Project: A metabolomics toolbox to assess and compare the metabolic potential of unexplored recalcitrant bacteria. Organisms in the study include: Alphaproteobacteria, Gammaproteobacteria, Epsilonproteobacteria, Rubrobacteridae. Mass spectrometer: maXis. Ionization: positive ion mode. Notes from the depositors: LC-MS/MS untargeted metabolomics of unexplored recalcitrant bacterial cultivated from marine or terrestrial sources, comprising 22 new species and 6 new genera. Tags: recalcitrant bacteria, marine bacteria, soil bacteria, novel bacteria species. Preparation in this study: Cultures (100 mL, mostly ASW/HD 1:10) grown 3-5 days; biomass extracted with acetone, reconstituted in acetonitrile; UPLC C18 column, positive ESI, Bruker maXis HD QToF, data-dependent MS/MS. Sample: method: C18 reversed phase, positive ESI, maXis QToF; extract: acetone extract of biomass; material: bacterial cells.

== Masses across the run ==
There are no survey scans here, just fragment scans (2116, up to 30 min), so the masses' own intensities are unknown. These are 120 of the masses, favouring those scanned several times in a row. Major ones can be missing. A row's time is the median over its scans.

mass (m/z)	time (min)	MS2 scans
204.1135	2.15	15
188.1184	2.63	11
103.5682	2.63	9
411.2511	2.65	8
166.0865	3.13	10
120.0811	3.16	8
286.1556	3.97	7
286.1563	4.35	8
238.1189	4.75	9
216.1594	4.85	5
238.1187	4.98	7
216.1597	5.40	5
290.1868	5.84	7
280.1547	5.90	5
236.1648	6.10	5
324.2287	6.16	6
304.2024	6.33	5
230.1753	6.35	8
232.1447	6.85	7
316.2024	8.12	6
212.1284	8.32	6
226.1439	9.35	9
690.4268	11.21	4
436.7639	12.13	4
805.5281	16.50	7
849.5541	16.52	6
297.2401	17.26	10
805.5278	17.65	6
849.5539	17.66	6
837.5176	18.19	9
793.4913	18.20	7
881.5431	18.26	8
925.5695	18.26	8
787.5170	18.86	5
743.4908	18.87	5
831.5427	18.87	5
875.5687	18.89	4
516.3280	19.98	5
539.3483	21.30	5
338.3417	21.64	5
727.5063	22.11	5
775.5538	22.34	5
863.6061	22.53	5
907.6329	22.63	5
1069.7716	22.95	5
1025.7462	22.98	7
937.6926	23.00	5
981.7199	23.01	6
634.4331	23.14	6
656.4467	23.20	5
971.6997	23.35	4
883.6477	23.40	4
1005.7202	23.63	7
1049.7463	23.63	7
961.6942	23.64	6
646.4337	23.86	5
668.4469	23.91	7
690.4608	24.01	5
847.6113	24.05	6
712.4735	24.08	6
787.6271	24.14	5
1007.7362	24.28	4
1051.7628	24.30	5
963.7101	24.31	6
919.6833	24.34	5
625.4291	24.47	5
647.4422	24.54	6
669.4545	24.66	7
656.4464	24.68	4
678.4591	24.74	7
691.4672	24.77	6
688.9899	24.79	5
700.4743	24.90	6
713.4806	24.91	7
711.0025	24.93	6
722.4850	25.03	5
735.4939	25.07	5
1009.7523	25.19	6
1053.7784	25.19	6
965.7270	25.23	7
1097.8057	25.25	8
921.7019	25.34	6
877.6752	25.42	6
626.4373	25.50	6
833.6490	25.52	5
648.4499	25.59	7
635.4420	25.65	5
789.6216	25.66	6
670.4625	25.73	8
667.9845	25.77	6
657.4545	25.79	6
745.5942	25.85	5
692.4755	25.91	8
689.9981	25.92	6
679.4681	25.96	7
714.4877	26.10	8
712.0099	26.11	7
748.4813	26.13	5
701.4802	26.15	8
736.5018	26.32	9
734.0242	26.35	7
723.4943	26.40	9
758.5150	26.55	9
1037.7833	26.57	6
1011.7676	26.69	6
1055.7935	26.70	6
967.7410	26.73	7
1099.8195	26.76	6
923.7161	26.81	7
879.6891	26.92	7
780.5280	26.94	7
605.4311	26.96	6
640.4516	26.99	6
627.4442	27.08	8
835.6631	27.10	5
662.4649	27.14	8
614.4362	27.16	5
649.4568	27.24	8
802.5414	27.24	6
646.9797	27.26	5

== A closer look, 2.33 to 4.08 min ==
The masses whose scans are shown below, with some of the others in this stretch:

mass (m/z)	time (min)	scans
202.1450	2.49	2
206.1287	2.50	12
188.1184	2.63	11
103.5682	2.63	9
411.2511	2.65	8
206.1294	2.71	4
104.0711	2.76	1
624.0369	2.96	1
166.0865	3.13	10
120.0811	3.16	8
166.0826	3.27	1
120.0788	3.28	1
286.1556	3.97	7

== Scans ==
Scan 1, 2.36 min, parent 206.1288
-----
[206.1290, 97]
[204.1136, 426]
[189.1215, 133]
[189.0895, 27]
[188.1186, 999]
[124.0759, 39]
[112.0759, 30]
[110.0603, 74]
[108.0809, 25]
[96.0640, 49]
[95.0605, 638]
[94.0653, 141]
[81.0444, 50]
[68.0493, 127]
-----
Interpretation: Ion C11H16N3O+, likely [M+H]+ of C11H15N3O; structure open.
Peak assignments:
68.0493 C4H6N+ loss of C7H10N2O
81.0444 C4H5N2+ loss of C7H11NO
94.0653 C6H8N+ loss of C5H8N2O
95.0605 C5H7N2+ loss of C6H9NO
110.0603 C6H8NO+ loss of C5H8N2
188.1186 C11H14N3+ loss of H2O
206.1290 precursor

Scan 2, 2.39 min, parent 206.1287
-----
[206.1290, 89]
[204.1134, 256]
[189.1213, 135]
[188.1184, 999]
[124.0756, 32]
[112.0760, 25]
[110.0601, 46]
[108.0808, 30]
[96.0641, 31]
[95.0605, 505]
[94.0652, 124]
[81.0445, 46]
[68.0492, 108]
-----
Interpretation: Ion C11H16N3O+, likely [M+H]+ of C11H15N3O; structure open.
Peak assignments:
68.0492 C4H6N+ loss of C7H10N2O
81.0445 C4H5N2+ loss of C7H11NO
94.0652 C6H8N+ loss of C5H8N2O
95.0605 C5H7N2+ loss of C6H9NO
110.0601 C6H8NO+ loss of C5H8N2
188.1184 C11H14N3+ loss of H2O
206.1290 precursor

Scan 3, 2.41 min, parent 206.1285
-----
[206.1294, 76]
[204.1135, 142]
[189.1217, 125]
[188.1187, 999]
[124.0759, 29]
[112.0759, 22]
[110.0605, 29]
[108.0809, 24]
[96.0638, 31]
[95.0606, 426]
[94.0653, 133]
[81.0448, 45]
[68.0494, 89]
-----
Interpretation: Ion C11H16N3O+, likely [M+H]+ of C11H15N3O; structure open.
Peak assignments:
68.0494 C4H6N+ loss of C7H10N2O
81.0448 C4H5N2+ loss of C7H11NO
94.0653 C6H8N+ loss of C5H8N2O
95.0606 C5H7N2+ loss of C6H9NO
188.1187 C11H14N3+ loss of H2O
206.1294 precursor

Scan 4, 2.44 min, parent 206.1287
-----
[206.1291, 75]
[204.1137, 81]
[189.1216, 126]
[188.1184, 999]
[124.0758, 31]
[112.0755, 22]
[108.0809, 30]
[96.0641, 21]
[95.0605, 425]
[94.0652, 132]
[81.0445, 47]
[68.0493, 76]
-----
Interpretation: Ion C11H16N3O+, likely [M+H]+ of C11H15N3O; structure open.
Peak assignments:
68.0493 C4H6N+ loss of C7H10N2O
81.0445 C4H5N2+ loss of C7H11NO
94.0652 C6H8N+ loss of C5H8N2O
95.0605 C5H7N2+ loss of C6H9NO
188.1184 C11H14N3+ loss of H2O
206.1291 precursor

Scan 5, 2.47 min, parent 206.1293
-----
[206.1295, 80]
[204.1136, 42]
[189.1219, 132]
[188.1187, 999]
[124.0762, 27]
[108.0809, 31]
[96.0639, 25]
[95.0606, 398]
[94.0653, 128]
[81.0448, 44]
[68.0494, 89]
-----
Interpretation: Ion C11H16N3O+, likely [M+H]+ of C11H15N3O; structure open.
Peak assignments:
68.0494 C4H6N+ loss of C7H10N2O
81.0448 C4H5N2+ loss of C7H11NO
94.0653 C6H8N+ loss of C5H8N2O
95.0606 C5H7N2+ loss of C6H9NO
188.1187 C11H14N3+ loss of H2O
206.1295 precursor

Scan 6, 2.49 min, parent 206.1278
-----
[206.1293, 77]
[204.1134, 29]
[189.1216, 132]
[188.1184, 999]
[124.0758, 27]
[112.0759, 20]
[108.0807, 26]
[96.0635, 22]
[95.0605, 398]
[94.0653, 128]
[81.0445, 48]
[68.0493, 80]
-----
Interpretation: Ion C11H16N3O+, likely [M+H]+ of C11H15N3O; structure open.
Peak assignments:
68.0493 C4H6N+ loss of C7H10N2O
81.0445 C4H5N2+ loss of C7H11NO
94.0653 C6H8N+ loss of C5H8N2O
95.0605 C5H7N2+ loss of C6H9NO
188.1184 C11H14N3+ loss of H2O
206.1293 precursor

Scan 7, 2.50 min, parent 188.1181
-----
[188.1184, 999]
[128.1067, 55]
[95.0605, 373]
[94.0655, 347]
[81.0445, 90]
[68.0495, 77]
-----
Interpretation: Ion formula C11H14N3+; adduct and structure open.
Peak assignments:
68.0495 C4H6N+ loss of C7H8N2
81.0445 C4H5N2+ loss of C7H9N
94.0655 C6H8N+ loss of C5H6N2
95.0605 C5H7N2+ loss of C6H7N
188.1184 precursor

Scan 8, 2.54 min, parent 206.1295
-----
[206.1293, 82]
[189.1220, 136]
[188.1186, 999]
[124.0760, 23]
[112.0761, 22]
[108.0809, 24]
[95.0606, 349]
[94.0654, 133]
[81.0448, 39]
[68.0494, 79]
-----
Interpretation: Ion C11H16N3O+, likely [M+H]+ of C11H15N3O; structure open.
Peak assignments:
68.0494 C4H6N+ loss of C7H10N2O
94.0654 C6H8N+ loss of C5H8N2O
95.0606 C5H7N2+ loss of C6H9NO
188.1186 C11H14N3+ loss of H2O
206.1293 precursor

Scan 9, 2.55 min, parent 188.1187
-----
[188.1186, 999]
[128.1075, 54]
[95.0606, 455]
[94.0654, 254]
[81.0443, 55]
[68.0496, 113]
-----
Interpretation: Ion formula C11H14N3+; adduct and structure open.
Peak assignments:
68.0496 C4H6N+ loss of C7H8N2
81.0443 C4H5N2+ loss of C7H9N
94.0654 C6H8N+ loss of C5H6N2
95.0606 C5H7N2+ loss of C6H7N
188.1186 precursor

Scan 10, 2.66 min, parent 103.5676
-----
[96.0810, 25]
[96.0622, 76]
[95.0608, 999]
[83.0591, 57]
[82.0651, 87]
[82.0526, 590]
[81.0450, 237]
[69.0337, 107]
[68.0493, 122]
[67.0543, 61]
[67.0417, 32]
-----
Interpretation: Unassigned.

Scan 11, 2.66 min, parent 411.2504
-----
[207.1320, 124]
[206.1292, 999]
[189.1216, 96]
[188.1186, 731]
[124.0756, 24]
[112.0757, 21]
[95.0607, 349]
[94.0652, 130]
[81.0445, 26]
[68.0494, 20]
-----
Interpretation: Best ion formula, uncertain: C22H31N6O2+.
Peak assignments:
94.0652 C6H8N+
95.0607 C5H7N2+
188.1186 C11H14N3+
206.1292 C11H16N3O+

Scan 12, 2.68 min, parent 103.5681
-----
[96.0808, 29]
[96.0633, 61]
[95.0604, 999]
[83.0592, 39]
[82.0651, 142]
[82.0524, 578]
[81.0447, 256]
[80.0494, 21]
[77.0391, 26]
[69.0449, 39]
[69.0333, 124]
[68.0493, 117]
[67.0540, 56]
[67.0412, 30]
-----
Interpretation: No annotation.

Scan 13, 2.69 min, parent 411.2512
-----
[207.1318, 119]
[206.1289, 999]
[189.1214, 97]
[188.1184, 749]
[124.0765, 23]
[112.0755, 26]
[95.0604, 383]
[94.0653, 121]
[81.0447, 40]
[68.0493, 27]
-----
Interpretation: Best ion formula, uncertain: C22H31N6O2+.
Peak assignments:
94.0653 C6H8N+
95.0604 C5H7N2+
188.1184 C11H14N3+
206.1289 C11H16N3O+

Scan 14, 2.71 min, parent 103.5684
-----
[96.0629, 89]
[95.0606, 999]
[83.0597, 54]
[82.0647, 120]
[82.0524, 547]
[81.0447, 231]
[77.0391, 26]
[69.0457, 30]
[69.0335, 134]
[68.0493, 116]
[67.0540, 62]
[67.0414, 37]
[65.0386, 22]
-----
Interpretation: No annotation.

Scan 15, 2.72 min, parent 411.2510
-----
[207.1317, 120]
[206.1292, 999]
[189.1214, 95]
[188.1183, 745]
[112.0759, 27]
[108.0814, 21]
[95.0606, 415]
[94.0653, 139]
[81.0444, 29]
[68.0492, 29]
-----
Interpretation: Best ion formula, uncertain: C22H31N6O2+.
Peak assignments:
94.0653 C6H8N+
95.0606 C5H7N2+
188.1183 C11H14N3+
206.1292 C11H16N3O+

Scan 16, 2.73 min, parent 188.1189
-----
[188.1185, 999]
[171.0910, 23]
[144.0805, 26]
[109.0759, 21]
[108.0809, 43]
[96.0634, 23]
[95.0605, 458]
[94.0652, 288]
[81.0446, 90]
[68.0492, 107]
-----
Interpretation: Ion formula C11H14N3+; adduct and structure open.
Peak assignments:
68.0492 C4H6N+ loss of C7H8N2
81.0446 C4H5N2+ loss of C7H9N
94.0652 C6H8N+ loss of C5H6N2
95.0605 C5H7N2+ loss of C6H7N
108.0809 C7H10N+ loss of C4H4N2
109.0759 C6H9N2+ loss of C5H5N
144.0805 C10H10N+ loss of CH4N2
171.0910 C11H11N2+ loss of NH3
188.1185 precursor

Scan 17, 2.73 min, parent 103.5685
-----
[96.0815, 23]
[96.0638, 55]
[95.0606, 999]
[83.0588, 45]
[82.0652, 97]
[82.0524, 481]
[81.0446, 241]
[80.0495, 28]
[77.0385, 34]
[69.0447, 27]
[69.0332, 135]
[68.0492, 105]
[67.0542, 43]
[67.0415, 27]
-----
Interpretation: Unknown.

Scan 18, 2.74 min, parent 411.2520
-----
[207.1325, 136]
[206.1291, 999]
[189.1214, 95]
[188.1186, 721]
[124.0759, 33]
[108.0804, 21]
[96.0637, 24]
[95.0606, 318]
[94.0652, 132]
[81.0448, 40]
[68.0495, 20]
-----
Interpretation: Best ion formula, uncertain: C22H31N6O2+.
Peak assignments:
94.0652 C6H8N+
95.0606 C5H7N2+
188.1186 C11H14N3+
206.1291 C11H16N3O+

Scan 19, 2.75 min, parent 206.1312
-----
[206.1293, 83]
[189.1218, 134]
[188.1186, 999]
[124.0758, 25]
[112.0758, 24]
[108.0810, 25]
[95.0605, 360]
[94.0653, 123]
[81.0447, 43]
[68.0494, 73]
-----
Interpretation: Ion C11H16N3O+, likely [M+H]+ of C11H15N3O; structure open.
Peak assignments:
68.0494 C4H6N+ loss of C7H10N2O
81.0447 C4H5N2+ loss of C7H11NO
94.0653 C6H8N+ loss of C5H8N2O
95.0605 C5H7N2+ loss of C6H9NO
188.1186 C11H14N3+ loss of H2O
206.1293 precursor

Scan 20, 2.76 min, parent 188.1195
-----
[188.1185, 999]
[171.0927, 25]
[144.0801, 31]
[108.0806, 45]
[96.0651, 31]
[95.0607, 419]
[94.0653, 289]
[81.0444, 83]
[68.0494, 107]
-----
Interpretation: Low-mass fragments fit 108.0806 C7H10N+, 95.0607 C5H7N2+, 94.0653 C6H8N+, 81.0444 C4H5N2+, 68.0494 C4H6N+.

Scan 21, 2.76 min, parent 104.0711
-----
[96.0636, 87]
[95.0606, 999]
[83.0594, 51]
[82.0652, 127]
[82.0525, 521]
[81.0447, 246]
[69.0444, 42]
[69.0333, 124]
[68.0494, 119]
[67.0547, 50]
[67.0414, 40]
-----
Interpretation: Precursor loses H2O + NH3 to 69.0333, 2 H2O to 68.0494.

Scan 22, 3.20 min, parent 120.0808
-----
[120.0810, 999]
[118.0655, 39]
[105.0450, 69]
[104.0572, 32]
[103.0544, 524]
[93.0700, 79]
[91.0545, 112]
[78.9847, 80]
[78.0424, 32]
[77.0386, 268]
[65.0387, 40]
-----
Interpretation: Ion formula C8H10N+; adduct and structure open. Possibly formed in the source.
Peak assignments:
65.0387 C5H5+ loss of C3H5N
77.0386 C6H5+ loss of C2H5N
91.0545 C7H7+ loss of CH3N
93.0700 C7H9+ loss of HCN
103.0544 C8H7+ loss of NH3
120.0810 precursor

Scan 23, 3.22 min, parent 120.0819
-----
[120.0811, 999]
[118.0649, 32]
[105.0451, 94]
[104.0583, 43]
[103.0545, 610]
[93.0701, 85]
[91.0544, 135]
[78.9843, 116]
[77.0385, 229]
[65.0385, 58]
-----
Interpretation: Precursor loses NH3 to 103.0545, HCN to 93.0701. Low-mass fragments fit 118.0649 C8H8N+, 103.0545 C8H7+, 93.0701 C7H9+, 91.0544 C7H7+, 77.0385 C6H5+, 65.0385 C5H5+. Often a marker: 91.0544 (benzyl or tropylium); isomers are possible.

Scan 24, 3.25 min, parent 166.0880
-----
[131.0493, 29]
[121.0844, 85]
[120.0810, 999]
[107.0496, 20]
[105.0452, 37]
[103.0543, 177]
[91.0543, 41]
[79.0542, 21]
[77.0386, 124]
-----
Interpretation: Low-mass fragments fit 120.0810 C8H10N+, 103.0543 C8H7+, 77.0386 C6H5+. Often a marker: 120.0810 (phenylalanine immonium); isomers are possible.

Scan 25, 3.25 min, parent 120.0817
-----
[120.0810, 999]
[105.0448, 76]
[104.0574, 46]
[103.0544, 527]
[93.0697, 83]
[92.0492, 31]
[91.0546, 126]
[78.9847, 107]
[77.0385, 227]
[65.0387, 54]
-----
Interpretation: Precursor loses NH3 to 103.0544, HCN to 93.0697. Low-mass fragments fit 103.0544 C8H7+, 93.0697 C7H9+, 92.0492 C6H6N+, 91.0546 C7H7+, 77.0385 C6H5+, 65.0387 C5H5+. Often a marker: 91.0546 (benzyl or tropylium); isomers are possible.

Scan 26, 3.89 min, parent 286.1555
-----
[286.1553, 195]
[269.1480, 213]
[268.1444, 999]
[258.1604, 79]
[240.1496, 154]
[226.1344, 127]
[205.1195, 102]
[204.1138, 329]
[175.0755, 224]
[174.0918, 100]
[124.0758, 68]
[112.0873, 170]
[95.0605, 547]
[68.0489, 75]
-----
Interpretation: Ion C16H20N3O2+, likely [M+H]+ of C16H19N3O2; structure open. A better scan would help confirm this.
Peak assignments:
68.0489 C4H6N+
95.0605 C5H7N2+ loss of C11H13NO2
112.0873 C5H10N3+ loss of C11H10O2
124.0758 C7H10NO+ loss of C9H10N2O
174.0918 C11H12NO+ loss of C5H8N2O
175.0755 C11H11O2+ loss of C5H9N3
204.1138 C11H14N3O+ loss of C5H6O
226.1344 C14H16N3+ loss of C2H4O2
240.1496 C15H18N3+ loss of CH2O2
258.1604 C15H20N3O+ loss of CO
268.1444 C16H18N3O+ loss of H2O
286.1553 precursor

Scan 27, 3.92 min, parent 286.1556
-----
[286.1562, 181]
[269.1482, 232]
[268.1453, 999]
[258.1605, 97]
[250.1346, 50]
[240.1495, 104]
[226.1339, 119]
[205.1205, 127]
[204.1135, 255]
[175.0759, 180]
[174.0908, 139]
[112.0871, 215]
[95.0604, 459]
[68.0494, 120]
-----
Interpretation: Best ion formula, uncertain: C16H20N3O2+. A better scan would help confirm this.
Peak assignments:
68.0494 C4H6N+
95.0604 C5H7N2+ loss of C11H13NO2
112.0871 C5H10N3+ loss of C11H10O2
174.0908 C11H12NO+ loss of C5H8N2O
175.0759 C11H11O2+ loss of C5H9N3
204.1135 C11H14N3O+ loss of C5H6O
205.1205 C11H15N3O+•
226.1339 C14H16N3+ loss of C2H4O2
240.1495 C15H18N3+ loss of CH2O2
250.1346 C16H16N3+ loss of 2 H2O
258.1605 C15H20N3O+ loss of CO
268.1453 C16H18N3O+ loss of H2O
286.1562 precursor

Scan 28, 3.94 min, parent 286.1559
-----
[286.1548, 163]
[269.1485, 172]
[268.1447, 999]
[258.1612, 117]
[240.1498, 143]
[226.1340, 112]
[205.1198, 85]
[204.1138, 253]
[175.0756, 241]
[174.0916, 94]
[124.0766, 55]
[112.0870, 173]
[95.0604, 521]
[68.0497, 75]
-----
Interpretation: Best ion formula, uncertain: C16H20N3O2+. A better scan would help confirm this.
Peak assignments:
68.0497 C4H6N+
95.0604 C5H7N2+ loss of C11H13NO2
112.0870 C5H10N3+ loss of C11H10O2
124.0766 C7H10NO+ loss of C9H10N2O
174.0916 C11H12NO+ loss of C5H8N2O
175.0756 C11H11O2+ loss of C5H9N3
204.1138 C11H14N3O+ loss of C5H6O
226.1340 C14H16N3+ loss of C2H4O2
240.1498 C15H18N3+ loss of CH2O2
258.1612 C15H20N3O+ loss of CO
268.1447 C16H18N3O+ loss of H2O
286.1548 precursor

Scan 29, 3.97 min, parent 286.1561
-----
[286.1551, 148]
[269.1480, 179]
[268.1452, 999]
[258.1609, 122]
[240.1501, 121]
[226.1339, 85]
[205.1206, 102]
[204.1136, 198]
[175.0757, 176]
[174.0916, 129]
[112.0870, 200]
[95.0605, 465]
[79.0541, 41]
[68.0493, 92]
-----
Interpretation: Best ion formula, uncertain: C16H20N3O2+. A better scan would help confirm this.
Peak assignments:
68.0493 C4H6N+
79.0541 C6H7+
95.0605 C5H7N2+ loss of C11H13NO2
112.0870 C5H10N3+ loss of C11H10O2
174.0916 C11H12NO+ loss of C5H8N2O
175.0757 C11H11O2+ loss of C5H9N3
204.1136 C11H14N3O+ loss of C5H6O
205.1206 C11H15N3O+•
226.1339 C14H16N3+ loss of C2H4O2
240.1501 C15H18N3+ loss of CH2O2
258.1609 C15H20N3O+ loss of CO
268.1452 C16H18N3O+ loss of H2O
286.1551 precursor

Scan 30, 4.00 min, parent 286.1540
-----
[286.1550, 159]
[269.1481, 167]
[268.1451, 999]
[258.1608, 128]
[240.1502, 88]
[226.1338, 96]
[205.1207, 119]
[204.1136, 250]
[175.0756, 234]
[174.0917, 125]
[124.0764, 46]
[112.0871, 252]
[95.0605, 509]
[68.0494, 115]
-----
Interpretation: Best ion formula, uncertain: C16H20N3O2+. A better scan would help confirm this.
Peak assignments:
68.0494 C4H6N+
95.0605 C5H7N2+ loss of C11H13NO2
112.0871 C5H10N3+ loss of C11H10O2
124.0764 C7H10NO+ loss of C9H10N2O
174.0917 C11H12NO+ loss of C5H8N2O
175.0756 C11H11O2+ loss of C5H9N3
204.1136 C11H14N3O+ loss of C5H6O
205.1207 C11H15N3O+•
226.1338 C14H16N3+ loss of C2H4O2
240.1502 C15H18N3+ loss of CH2O2
258.1608 C15H20N3O+ loss of CO
268.1451 C16H18N3O+ loss of H2O
286.1550 precursor

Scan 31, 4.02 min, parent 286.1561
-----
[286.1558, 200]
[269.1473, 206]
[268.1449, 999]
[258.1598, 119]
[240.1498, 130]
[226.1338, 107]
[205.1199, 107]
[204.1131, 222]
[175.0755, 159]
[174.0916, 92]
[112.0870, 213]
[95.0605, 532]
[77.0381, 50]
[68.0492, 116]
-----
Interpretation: Best ion formula, uncertain: C16H20N3O2+. A better scan would help confirm this.
Peak assignments:
68.0492 C4H6N+
77.0381 C6H5+
95.0605 C5H7N2+ loss of C11H13NO2
112.0870 C5H10N3+ loss of C11H10O2
174.0916 C11H12NO+ loss of C5H8N2O
175.0755 C11H11O2+ loss of C5H9N3
204.1131 C11H14N3O+ loss of C5H6O
226.1338 C14H16N3+ loss of C2H4O2
240.1498 C15H18N3+ loss of CH2O2
258.1598 C15H20N3O+ loss of CO
268.1449 C16H18N3O+ loss of H2O
286.1558 precursor

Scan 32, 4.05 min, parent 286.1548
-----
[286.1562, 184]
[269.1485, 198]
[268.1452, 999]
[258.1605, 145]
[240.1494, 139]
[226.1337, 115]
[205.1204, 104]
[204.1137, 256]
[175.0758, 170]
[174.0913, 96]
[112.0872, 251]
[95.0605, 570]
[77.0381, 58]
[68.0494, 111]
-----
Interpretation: Ion C16H20N3O2+, likely [M+H]+ of C16H19N3O2; structure open. A better scan would help confirm this.
Peak assignments:
68.0494 C4H6N+
77.0381 C6H5+
95.0605 C5H7N2+ loss of C11H13NO2
112.0872 C5H10N3+ loss of C11H10O2
174.0913 C11H12NO+ loss of C5H8N2O
175.0758 C11H11O2+ loss of C5H9N3
204.1137 C11H14N3O+ loss of C5H6O
205.1204 C11H15N3O+•
226.1337 C14H16N3+ loss of C2H4O2
240.1494 C15H18N3+ loss of CH2O2
258.1605 C15H20N3O+ loss of CO
268.1452 C16H18N3O+ loss of H2O
286.1562 precursor

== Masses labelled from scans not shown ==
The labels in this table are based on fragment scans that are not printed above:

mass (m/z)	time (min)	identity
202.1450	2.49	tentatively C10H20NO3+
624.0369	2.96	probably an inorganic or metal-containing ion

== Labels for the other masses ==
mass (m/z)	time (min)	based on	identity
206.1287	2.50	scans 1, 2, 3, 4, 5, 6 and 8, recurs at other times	probably C11H15N3O [M+H]+ (perhaps background, or a peak's tail)
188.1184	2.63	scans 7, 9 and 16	C11H14N3+
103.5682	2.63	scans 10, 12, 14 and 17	unknown
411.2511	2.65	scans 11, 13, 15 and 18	tentatively C22H31N6O2+
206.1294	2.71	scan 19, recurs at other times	probably C11H15N3O [M+H]+ (perhaps background, or a peak's tail)
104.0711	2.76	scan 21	unknown
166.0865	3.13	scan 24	unknown
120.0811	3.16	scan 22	C8H10N+
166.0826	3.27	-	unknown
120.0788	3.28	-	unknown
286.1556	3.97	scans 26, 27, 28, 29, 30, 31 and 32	probably C16H19N3O2 [M+H]+